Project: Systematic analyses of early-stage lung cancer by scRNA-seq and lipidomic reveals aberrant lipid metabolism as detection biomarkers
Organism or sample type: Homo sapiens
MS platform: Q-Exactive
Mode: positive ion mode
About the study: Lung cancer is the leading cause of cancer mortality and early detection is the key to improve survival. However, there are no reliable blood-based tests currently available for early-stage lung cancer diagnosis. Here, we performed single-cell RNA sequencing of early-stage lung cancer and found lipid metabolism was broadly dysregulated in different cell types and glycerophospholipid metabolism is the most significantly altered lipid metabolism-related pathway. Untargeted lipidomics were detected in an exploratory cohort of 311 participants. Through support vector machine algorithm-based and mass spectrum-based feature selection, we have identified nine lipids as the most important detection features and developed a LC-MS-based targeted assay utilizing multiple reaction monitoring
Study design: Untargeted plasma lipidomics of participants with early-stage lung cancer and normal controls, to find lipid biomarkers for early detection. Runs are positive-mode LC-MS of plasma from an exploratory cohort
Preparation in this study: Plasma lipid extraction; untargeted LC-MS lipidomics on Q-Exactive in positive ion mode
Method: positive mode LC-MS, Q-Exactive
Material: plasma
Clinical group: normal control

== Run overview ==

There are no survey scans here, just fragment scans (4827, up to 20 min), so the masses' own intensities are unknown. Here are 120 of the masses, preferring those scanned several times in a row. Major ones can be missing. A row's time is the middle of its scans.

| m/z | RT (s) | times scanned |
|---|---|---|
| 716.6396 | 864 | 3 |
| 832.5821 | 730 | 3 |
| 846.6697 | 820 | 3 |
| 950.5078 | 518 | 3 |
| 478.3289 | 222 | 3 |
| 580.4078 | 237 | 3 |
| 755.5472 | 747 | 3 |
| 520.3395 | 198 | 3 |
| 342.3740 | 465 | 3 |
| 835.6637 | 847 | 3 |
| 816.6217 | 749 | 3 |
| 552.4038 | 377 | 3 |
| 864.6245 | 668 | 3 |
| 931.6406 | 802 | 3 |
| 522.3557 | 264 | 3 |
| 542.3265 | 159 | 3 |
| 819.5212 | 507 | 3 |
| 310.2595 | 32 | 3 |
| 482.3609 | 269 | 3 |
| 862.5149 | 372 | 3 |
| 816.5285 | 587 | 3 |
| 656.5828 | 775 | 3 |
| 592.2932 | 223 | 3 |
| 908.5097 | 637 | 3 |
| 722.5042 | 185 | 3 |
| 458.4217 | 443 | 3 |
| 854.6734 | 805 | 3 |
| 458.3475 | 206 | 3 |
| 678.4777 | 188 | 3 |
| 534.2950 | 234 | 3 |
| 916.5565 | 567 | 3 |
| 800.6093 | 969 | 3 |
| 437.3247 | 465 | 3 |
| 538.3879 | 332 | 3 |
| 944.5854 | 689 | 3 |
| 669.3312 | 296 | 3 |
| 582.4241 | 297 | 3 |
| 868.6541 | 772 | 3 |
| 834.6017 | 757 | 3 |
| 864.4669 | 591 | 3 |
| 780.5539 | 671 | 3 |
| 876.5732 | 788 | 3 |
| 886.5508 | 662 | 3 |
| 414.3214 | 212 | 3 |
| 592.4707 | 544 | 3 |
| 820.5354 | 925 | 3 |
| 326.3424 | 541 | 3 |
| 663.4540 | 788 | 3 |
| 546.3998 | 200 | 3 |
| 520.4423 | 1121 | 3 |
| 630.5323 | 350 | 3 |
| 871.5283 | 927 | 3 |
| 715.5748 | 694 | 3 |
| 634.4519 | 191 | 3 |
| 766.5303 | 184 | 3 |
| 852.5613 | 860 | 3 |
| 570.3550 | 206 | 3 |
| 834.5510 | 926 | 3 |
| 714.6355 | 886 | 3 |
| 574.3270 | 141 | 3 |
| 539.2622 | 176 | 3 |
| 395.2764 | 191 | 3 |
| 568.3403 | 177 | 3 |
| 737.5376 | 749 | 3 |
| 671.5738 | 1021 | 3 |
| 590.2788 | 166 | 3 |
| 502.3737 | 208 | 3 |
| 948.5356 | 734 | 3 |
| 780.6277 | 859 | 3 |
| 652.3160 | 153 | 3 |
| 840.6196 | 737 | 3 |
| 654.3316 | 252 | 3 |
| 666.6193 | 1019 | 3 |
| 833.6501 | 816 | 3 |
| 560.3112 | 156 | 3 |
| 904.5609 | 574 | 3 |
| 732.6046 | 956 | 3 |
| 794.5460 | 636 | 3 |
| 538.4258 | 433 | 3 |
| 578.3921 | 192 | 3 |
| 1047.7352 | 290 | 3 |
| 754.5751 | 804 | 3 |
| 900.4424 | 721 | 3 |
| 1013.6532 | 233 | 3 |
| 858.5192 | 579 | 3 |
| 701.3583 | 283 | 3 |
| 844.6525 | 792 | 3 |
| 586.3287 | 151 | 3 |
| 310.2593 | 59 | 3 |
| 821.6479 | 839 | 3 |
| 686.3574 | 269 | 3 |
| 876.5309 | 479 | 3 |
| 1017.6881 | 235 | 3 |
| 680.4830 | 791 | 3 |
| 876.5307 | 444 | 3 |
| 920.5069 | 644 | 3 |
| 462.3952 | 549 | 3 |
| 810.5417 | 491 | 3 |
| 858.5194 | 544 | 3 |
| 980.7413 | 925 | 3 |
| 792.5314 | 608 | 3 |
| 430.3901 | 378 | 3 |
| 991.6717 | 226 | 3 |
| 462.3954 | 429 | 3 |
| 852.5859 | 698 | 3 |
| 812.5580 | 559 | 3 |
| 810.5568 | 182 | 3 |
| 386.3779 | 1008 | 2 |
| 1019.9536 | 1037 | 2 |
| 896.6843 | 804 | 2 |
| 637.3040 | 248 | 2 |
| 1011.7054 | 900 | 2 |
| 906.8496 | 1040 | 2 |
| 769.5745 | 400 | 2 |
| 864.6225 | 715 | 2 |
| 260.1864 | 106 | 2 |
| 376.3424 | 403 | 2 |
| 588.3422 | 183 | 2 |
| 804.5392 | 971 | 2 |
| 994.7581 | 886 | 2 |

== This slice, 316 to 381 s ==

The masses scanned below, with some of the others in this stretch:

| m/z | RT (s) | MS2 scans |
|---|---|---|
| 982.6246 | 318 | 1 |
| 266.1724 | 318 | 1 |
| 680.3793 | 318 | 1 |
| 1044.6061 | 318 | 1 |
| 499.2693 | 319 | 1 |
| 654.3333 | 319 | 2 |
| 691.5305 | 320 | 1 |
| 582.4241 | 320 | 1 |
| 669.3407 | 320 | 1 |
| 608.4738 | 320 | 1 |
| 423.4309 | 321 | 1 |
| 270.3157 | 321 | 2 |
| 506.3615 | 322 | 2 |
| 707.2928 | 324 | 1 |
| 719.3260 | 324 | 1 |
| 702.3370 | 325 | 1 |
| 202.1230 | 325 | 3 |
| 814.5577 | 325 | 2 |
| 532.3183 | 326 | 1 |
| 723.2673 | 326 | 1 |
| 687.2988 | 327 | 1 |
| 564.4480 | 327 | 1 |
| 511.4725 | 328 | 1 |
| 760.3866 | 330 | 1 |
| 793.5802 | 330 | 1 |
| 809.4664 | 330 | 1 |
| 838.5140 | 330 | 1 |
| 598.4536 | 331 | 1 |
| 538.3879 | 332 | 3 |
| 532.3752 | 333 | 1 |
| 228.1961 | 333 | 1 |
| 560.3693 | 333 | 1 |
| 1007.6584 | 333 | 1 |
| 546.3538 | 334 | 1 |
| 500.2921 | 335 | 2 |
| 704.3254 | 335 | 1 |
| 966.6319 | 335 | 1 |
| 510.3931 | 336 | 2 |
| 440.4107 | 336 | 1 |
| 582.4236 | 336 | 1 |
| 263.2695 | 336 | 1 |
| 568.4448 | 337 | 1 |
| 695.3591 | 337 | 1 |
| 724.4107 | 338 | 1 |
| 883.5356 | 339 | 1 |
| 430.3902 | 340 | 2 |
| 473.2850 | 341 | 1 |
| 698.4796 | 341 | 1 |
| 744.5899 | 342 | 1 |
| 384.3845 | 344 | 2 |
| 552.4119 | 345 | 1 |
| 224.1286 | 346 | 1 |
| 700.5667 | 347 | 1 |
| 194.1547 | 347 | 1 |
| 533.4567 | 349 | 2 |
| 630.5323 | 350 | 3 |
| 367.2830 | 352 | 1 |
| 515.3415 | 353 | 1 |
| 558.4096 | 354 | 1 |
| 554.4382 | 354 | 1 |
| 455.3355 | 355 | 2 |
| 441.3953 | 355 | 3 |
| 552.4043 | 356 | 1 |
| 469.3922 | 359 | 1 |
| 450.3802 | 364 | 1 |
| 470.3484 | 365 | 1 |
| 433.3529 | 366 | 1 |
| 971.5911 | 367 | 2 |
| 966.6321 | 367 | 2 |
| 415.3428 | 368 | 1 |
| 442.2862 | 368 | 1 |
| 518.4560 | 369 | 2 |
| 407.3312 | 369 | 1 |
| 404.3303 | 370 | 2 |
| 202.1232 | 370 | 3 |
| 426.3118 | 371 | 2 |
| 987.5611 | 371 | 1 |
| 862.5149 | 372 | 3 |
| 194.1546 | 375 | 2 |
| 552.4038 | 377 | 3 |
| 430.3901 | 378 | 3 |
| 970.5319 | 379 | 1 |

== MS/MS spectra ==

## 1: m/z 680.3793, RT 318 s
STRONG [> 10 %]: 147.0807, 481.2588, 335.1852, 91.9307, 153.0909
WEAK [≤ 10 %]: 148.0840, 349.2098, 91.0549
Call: Best ion formula, uncertain: C39H54NO9+.
Assigned peaks:
91.0549 C7H7+
147.0807 C10H11O+
153.0909 C9H13O2+
335.1852 C19H27O5+
481.2588 C29H37O6+

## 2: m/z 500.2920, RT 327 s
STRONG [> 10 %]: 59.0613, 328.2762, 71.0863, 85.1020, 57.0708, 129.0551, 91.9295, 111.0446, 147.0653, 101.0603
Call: Candidate ion formulas, none certain: C31H38N3O3+ 0.12. Low-mass fragments fit 85.1020 C6H13+, 71.0863 C5H11+, 59.0613 C2H7N2+, 57.0708 C4H9+.

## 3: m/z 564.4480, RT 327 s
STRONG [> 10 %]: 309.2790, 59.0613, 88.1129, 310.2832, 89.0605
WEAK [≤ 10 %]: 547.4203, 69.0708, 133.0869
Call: Likely CCCCCCCCC=CCCCCCCCC(=O)OCCOCCOCCOCCOCCOCCO or a close isomer (C30H58O8, [M+NH4]+).
Assigned peaks:
69.0708 C5H9+
309.2790 C20H37O2+
547.4203 C30H59O8+

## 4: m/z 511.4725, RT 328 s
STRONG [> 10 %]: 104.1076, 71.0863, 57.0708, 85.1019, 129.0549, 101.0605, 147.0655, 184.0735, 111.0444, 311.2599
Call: Low-mass fragments fit 104.1076 C5H14NO+, 85.1019 C6H13+, 71.0863 C5H11+, 57.0708 C4H9+.

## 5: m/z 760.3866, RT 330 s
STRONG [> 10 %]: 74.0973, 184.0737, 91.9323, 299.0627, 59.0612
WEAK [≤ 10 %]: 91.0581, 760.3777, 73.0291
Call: Low-mass fragments fit 74.0973 C4H12N+, 73.0291 C3H5O2+, 59.0612 C2H7N2+.

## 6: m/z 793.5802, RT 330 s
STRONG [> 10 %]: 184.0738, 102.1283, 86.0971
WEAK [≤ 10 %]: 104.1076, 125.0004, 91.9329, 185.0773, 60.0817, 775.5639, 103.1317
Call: Low-mass fragments fit 104.1076 C5H14NO+, 102.1283 C6H16N+, 86.0971 C5H12N+, 60.0817 C3H10N+.

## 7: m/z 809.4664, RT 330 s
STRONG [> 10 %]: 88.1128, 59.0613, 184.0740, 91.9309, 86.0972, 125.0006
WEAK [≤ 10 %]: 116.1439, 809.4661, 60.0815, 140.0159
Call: Low-mass fragments fit 116.1439 C7H18N+, 88.1128 C5H14N+, 86.0972 C5H12N+, 60.0815 C3H10N+, 59.0613 C2H7N2+.

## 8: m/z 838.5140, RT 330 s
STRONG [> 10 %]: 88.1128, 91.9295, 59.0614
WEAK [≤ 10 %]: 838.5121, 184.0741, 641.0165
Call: Low-mass fragments fit 88.1128 C5H14N+, 59.0614 C2H7N2+.

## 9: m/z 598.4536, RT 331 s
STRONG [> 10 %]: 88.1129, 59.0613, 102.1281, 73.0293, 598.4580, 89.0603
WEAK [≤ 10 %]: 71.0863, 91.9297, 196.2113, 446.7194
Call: Low-mass fragments fit 102.1281 C6H16N+, 89.0603 C4H9O2+, 88.1129 C5H14N+, 73.0293 C3H5O2+, 71.0863 C5H11+, 59.0613 C2H7N2+.

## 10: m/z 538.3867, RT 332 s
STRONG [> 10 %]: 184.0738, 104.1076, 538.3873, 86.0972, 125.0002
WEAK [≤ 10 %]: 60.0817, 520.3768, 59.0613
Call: Lipid: LPC 19:0 (C27H56NO7P, [M+H]+).
Assigned peaks:
60.0817 C3H10N+
86.0972 C5H12N+
104.1076 C5H14NO+
125.0002 C2H6O4P+
184.0738 C5H15NO4P+
520.3768 C27H55NO6P+
538.3873 C27H57NO7P+ precursor

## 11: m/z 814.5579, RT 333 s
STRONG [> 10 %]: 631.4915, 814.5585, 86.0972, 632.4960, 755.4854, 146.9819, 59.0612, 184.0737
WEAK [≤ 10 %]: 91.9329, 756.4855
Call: Likely the lipid PC 34:1;O2 (C42H82NO10P, [M+Na]+).
Assigned peaks:
86.0972 C5H12N+
146.9819 C2H5NaO4P+
755.4854 C39H73NaO10P+
756.4855 C38H72NNaO10P+
814.5585 C42H82NNaO10P+ precursor

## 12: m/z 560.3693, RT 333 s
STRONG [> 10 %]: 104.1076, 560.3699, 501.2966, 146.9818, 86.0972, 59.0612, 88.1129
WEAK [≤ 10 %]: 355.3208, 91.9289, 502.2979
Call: Elutes with scan 10, and together they fit one molecule, C27H56NO7P, as [M+H]+ there and [M+Na]+ here. Likely the lipid LPC 19:0 (C27H56NO7P, [M+Na]+).
Assigned peaks:
86.0972 C5H12N+
88.1129 C5H14N+
104.1076 C5H14NO+
146.9818 C2H5NaO4P+
355.3208 C22H43O3+
501.2966 C24H47NaO7P+
560.3699 C27H56NNaO7P+ precursor

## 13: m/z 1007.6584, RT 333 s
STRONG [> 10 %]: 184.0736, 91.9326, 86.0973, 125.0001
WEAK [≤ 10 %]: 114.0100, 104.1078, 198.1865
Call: Low-mass fragments fit 104.1078 C5H14NO+, 86.0973 C5H12N+.

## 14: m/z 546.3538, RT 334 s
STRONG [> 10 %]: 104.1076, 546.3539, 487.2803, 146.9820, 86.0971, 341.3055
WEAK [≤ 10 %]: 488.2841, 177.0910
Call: Ion C26H54NNaO7P+, likely [M+Na]+ of C26H54NO7P; structure open. Class: Glycerophospholipids.
Assigned peaks:
86.0971 C5H12N+
104.1076 C5H14NO+
146.9820 C2H5NaO4P+
341.3055 C21H41O3+
487.2803 C23H45NaO7P+
546.3539 C26H54NNaO7P+ precursor

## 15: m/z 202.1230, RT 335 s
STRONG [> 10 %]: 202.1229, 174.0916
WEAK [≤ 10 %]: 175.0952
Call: Tentatively 6-ethoxy-2,4-dimethylquinoline, CCOc1ccc2nc(C)cc(C)c2c1 (C13H15NO, [M+H]+).
Assigned peaks:
174.0916 C11H12NO+
202.1229 C13H16NO+ precursor
Candidates for C13H15NO [M+H]+, with the chance of each:
6-ethoxy-2,4-dimethylquinoline, CCOc1ccc2nc(C)cc(C)c2c1 (0.66)
not listed (0.34)

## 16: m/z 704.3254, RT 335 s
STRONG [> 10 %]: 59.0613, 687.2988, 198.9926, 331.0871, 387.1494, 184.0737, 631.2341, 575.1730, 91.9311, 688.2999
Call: Candidate ion formulas, none certain: C38H44F2N5O6+ 0.84. If C38H44F2N5O6+: fragments: 687.2988 C38H41F2N4O6+, 631.2341 C34H33F2N4O6+, 575.1730 C30H25F2N4O6+, 59.0613 C2H7N2+. Losses from the precursor: NH3 to 687.2988.

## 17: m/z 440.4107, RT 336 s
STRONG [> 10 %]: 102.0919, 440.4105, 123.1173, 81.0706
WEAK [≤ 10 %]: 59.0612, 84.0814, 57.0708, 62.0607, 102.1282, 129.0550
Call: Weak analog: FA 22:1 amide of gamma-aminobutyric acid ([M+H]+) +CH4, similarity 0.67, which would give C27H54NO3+. Candidate ion formulas, none certain: C27H54NO3+ 0.62. Top candidate: [M+H]+ of C27H53NO3. If C27H54NO3+: assigned ions: 129.0550 C6H9O3+, 123.1173 C9H15+, 102.1282 C6H16N+, 102.0919 C5H12NO+, 84.0814 C5H10N+, 81.0706 C6H9+, 62.0607 C2H8NO+, 57.0708 C4H9+.

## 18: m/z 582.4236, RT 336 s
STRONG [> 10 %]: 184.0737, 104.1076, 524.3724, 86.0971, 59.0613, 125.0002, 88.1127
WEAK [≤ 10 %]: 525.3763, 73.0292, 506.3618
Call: Low-mass fragments fit 104.1076 C5H14NO+, 88.1127 C5H14N+, 86.0971 C5H12N+, 73.0292 C3H5O2+, 59.0613 C2H7N2+.

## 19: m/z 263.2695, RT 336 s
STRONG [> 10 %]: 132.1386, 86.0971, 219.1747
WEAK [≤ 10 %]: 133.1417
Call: Best ion formula, uncertain: C14H35N2O2+.
Assigned peaks:
86.0971 C5H12N+
132.1386 C7H18NO+

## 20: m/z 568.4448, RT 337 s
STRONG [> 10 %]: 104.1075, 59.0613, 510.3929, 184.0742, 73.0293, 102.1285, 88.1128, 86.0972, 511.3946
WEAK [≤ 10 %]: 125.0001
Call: Best ion formula, uncertain: C28H63N3O6P+.
Assigned peaks:
59.0613 C2H7N2+
73.0293 C3H5O2+
86.0972 C5H12N+
88.1128 C5H14N+
102.1285 C6H16N+
104.1075 C5H14NO+
510.3929 C26H57NO6P+

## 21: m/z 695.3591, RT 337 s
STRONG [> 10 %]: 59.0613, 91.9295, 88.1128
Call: Best ion formula, uncertain: C35H57N2O8P2+. Another ion of the same compound would help confirm this.
Assigned peaks:
59.0613 C2H7N2+
88.1128 C5H14N+

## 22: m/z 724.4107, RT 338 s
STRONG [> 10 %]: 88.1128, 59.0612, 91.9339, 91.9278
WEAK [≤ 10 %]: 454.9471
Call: Low-mass fragments fit 88.1128 C5H14N+, 59.0612 C2H7N2+.

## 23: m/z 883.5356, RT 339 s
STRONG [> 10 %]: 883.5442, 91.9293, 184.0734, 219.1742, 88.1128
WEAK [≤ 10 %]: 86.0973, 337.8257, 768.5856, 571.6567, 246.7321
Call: Low-mass fragments fit 88.1128 C5H14N+, 86.0973 C5H12N+.

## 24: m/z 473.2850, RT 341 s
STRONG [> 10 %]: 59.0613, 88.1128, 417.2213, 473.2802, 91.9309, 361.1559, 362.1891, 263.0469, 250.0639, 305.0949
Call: Low-mass fragments fit 88.1128 C5H14N+, 59.0613 C2H7N2+.

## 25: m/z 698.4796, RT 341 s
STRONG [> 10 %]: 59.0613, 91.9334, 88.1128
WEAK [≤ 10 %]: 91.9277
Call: Low-mass fragments fit 88.1128 C5H14N+, 59.0613 C2H7N2+.

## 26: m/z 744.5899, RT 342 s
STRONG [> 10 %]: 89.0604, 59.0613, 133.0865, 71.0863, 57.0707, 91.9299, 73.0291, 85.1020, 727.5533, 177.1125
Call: Low-mass fragments fit 89.0604 C4H9O2+, 85.1020 C6H13+, 73.0291 C3H5O2+, 71.0863 C5H11+, 59.0613 C2H7N2+, 57.0707 C4H9+.

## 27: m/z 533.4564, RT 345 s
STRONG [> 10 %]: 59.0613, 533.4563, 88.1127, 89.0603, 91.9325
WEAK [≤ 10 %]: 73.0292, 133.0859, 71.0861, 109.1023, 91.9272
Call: Composition C32H62NaO4+; not identified further. Another ion of the same compound would help confirm this. Some main peaks are unassigned, so the spectrum may be mixed.

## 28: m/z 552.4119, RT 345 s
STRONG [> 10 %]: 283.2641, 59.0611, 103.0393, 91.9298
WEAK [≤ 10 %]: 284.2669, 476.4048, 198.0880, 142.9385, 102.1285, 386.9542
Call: Likely CCCCCCCCCCCCCCCC(=O)OCCOCCOCCOCCOCCOCC(=O)O or a close isomer (C28H54O9, [M+NH4]+).
Assigned peaks:
103.0393 C4H7O3+
283.2641 C18H35O2+

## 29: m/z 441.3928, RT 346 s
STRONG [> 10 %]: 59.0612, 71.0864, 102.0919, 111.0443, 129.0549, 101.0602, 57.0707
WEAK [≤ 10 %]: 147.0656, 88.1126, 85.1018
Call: Ion C27H53O4+, likely [M+H]+ of C27H52O4; structure open. Some main peaks are unassigned, so the spectrum may be mixed.

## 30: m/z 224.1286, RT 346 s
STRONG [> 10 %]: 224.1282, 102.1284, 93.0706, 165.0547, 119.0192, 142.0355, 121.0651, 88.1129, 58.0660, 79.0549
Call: Composition C12H18NO3+; not identified further.
Assigned peaks:
58.0660 C3H8N+
79.0549 C6H7+
88.1129 C5H14N+
93.0706 C7H9+
121.0651 C8H9O+
165.0547 C9H9O3+
224.1282 C12H18NO3+ precursor

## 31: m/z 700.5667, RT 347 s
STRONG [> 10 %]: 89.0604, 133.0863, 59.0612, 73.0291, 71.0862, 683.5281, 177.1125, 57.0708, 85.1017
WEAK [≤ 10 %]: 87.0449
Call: Low-mass fragments fit 89.0604 C4H9O2+, 87.0449 C4H7O2+, 85.1017 C6H13+, 73.0291 C3H5O2+, 71.0862 C5H11+, 59.0612 C2H7N2+, 57.0708 C4H9+.

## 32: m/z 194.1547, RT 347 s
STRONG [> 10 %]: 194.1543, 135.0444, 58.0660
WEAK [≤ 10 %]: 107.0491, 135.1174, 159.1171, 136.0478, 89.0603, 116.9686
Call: Ion C12H20NO+, likely [M+H]+ of C12H19NO; structure open.

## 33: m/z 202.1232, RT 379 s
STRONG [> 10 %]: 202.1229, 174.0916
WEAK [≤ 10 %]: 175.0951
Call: Tentatively 6-ethoxy-2,4-dimethylquinoline, CCOc1ccc2nc(C)cc(C)c2c1 (C13H15NO, [M+H]+).
Assigned peaks:
174.0916 C11H12NO+
202.1229 C13H16NO+ precursor
Candidates for C13H15NO [M+H]+, with the chance of each:
6-ethoxy-2,4-dimethylquinoline, CCOc1ccc2nc(C)cc(C)c2c1 (0.66)
not listed (0.34)

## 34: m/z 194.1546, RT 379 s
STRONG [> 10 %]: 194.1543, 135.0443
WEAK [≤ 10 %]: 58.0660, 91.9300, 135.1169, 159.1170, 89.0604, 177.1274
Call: Ion C12H20NO+, likely [M+H]+ of C12H19NO; structure open.

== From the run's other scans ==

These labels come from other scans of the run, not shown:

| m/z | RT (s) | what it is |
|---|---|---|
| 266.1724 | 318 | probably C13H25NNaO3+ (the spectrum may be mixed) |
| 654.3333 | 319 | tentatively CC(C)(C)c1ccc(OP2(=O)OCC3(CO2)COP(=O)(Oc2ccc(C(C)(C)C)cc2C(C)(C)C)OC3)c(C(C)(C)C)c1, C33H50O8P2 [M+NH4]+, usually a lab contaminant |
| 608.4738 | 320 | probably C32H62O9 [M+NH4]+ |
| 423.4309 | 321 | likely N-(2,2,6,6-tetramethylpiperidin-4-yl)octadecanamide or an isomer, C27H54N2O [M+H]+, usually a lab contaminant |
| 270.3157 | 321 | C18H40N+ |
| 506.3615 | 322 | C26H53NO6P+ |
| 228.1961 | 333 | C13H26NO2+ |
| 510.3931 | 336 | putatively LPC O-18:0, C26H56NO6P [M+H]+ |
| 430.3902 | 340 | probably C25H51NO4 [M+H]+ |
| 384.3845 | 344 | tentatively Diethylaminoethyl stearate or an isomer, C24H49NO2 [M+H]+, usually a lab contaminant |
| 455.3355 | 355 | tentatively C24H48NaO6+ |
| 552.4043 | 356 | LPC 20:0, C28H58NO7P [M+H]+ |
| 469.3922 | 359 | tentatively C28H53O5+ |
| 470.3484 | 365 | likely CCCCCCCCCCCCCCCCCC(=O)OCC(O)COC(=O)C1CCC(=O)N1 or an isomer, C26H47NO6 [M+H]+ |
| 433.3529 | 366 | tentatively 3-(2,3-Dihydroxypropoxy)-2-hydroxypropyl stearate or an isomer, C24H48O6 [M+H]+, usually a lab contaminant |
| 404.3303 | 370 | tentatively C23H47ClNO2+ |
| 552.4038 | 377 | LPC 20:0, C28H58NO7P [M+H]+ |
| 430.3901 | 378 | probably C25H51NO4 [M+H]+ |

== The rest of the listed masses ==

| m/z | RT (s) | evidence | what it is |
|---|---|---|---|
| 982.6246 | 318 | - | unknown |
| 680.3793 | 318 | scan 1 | tentatively C39H54NO9+ |
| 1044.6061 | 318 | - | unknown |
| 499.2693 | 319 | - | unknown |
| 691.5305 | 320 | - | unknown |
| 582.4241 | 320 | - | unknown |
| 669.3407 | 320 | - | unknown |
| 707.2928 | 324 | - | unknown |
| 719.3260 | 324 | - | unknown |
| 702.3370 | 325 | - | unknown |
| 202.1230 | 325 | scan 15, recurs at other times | tentatively 6-ethoxy-2,4-dimethylquinoline, C13H15NO [M+H]+ (perhaps background, or a peak's tail) |
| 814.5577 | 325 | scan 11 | likely PC 34:1;O2, C42H82NO10P [M+Na]+ |
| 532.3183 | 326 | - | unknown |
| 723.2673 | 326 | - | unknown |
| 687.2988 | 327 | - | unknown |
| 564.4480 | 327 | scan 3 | likely CCCCCCCCC=CCCCCCCCC(=O)OCCOCCOCCOCCOCCOCCO or an isomer, C30H58O8 [M+NH4]+, usually a lab contaminant |
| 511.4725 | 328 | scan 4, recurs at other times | unknown (perhaps background, or a peak's tail) |
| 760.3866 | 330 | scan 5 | unknown |
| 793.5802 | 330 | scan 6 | unknown |
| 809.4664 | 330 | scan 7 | unknown |
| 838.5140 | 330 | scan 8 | unknown |
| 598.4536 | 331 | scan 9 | unknown |
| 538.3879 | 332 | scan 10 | LPC 19:0, C27H56NO7P [M+H]+ |
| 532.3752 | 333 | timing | probably [M+Na]+ of the molecule that gives 510.3931 (putatively LPC O-18:0) |
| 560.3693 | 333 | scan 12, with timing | probably [M+Na]+ of the molecule that gives 538.3879 (LPC 19:0) |
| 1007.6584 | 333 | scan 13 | unknown |
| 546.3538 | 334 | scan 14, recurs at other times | probably C26H54NO7P [M+Na]+ (perhaps background, or a peak's tail) |
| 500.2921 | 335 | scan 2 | unknown |
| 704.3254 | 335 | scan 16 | unknown |
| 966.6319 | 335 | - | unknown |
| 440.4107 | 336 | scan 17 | unknown |
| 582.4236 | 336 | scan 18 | unknown |
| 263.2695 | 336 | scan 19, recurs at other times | tentatively C14H35N2O2+ (perhaps background, or a peak's tail) |
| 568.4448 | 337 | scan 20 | tentatively C28H63N3O6P+ |
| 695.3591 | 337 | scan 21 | tentatively C35H57N2O8P2+ |
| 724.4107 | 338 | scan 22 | unknown |
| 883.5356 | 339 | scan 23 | unknown |
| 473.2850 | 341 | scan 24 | unknown |
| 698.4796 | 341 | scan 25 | unknown |
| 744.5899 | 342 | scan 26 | unknown |
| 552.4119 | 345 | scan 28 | likely CCCCCCCCCCCCCCCC(=O)OCCOCCOCCOCCOCCOCC(=O)O or an isomer, C28H54O9 [M+NH4]+, usually a lab contaminant |
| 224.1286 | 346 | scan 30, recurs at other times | C12H18NO3+ (perhaps background, or a peak's tail) |
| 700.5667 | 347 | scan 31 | unknown |
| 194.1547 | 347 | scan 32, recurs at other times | probably C12H19NO [M+H]+ (perhaps background, or a peak's tail) |
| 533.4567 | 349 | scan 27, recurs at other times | probably C32H62NaO4+ (the spectrum may be mixed) (perhaps background, or a peak's tail) |
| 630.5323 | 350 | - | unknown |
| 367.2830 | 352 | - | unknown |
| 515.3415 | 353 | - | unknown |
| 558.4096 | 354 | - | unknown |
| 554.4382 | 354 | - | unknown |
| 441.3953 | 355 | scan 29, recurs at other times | probably C27H52O4 [M+H]+ (the spectrum may be mixed) (perhaps background, or a peak's tail) |
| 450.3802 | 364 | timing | probably [M+NH4]+ of the molecule that gives 433.3529 (C24H48O6), usually a lab contaminant |
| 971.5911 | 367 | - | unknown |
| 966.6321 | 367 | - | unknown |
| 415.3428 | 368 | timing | probably [M+H-H2O]+ of the molecule that gives 433.3529 (C24H48O6), usually a lab contaminant |
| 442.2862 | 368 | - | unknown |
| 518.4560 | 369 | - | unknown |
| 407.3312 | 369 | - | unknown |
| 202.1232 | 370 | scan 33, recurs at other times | tentatively 6-ethoxy-2,4-dimethylquinoline, C13H15NO [M+H]+ (perhaps background, or a peak's tail) |
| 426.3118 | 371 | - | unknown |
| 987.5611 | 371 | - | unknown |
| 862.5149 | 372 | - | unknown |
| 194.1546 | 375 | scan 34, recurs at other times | probably C12H19NO [M+H]+ (perhaps background, or a peak's tail) |
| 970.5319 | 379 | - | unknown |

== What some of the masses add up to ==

- At 332 s, 2 masses probably come from one molecule, LPC 19:0 (C27H56NO7P): 538.3879 [M+H]+ and 560.3693 [M+Na]+.
- At 336 s, 2 masses probably come from one molecule, putatively LPC O-18:0 (C26H56NO6P): 510.3931 [M+H]+ and 532.3752 [M+Na]+.
- At 366 s, 3 masses probably come from one molecule, tentatively 3-(2,3-Dihydroxypropoxy)-2-hydroxypropyl stearate or an isomer (C24H48O6), usually a lab contaminant: 433.3529 [M+H]+, 450.3802 [M+NH4]+ and 415.3428 [M+H-H2O]+.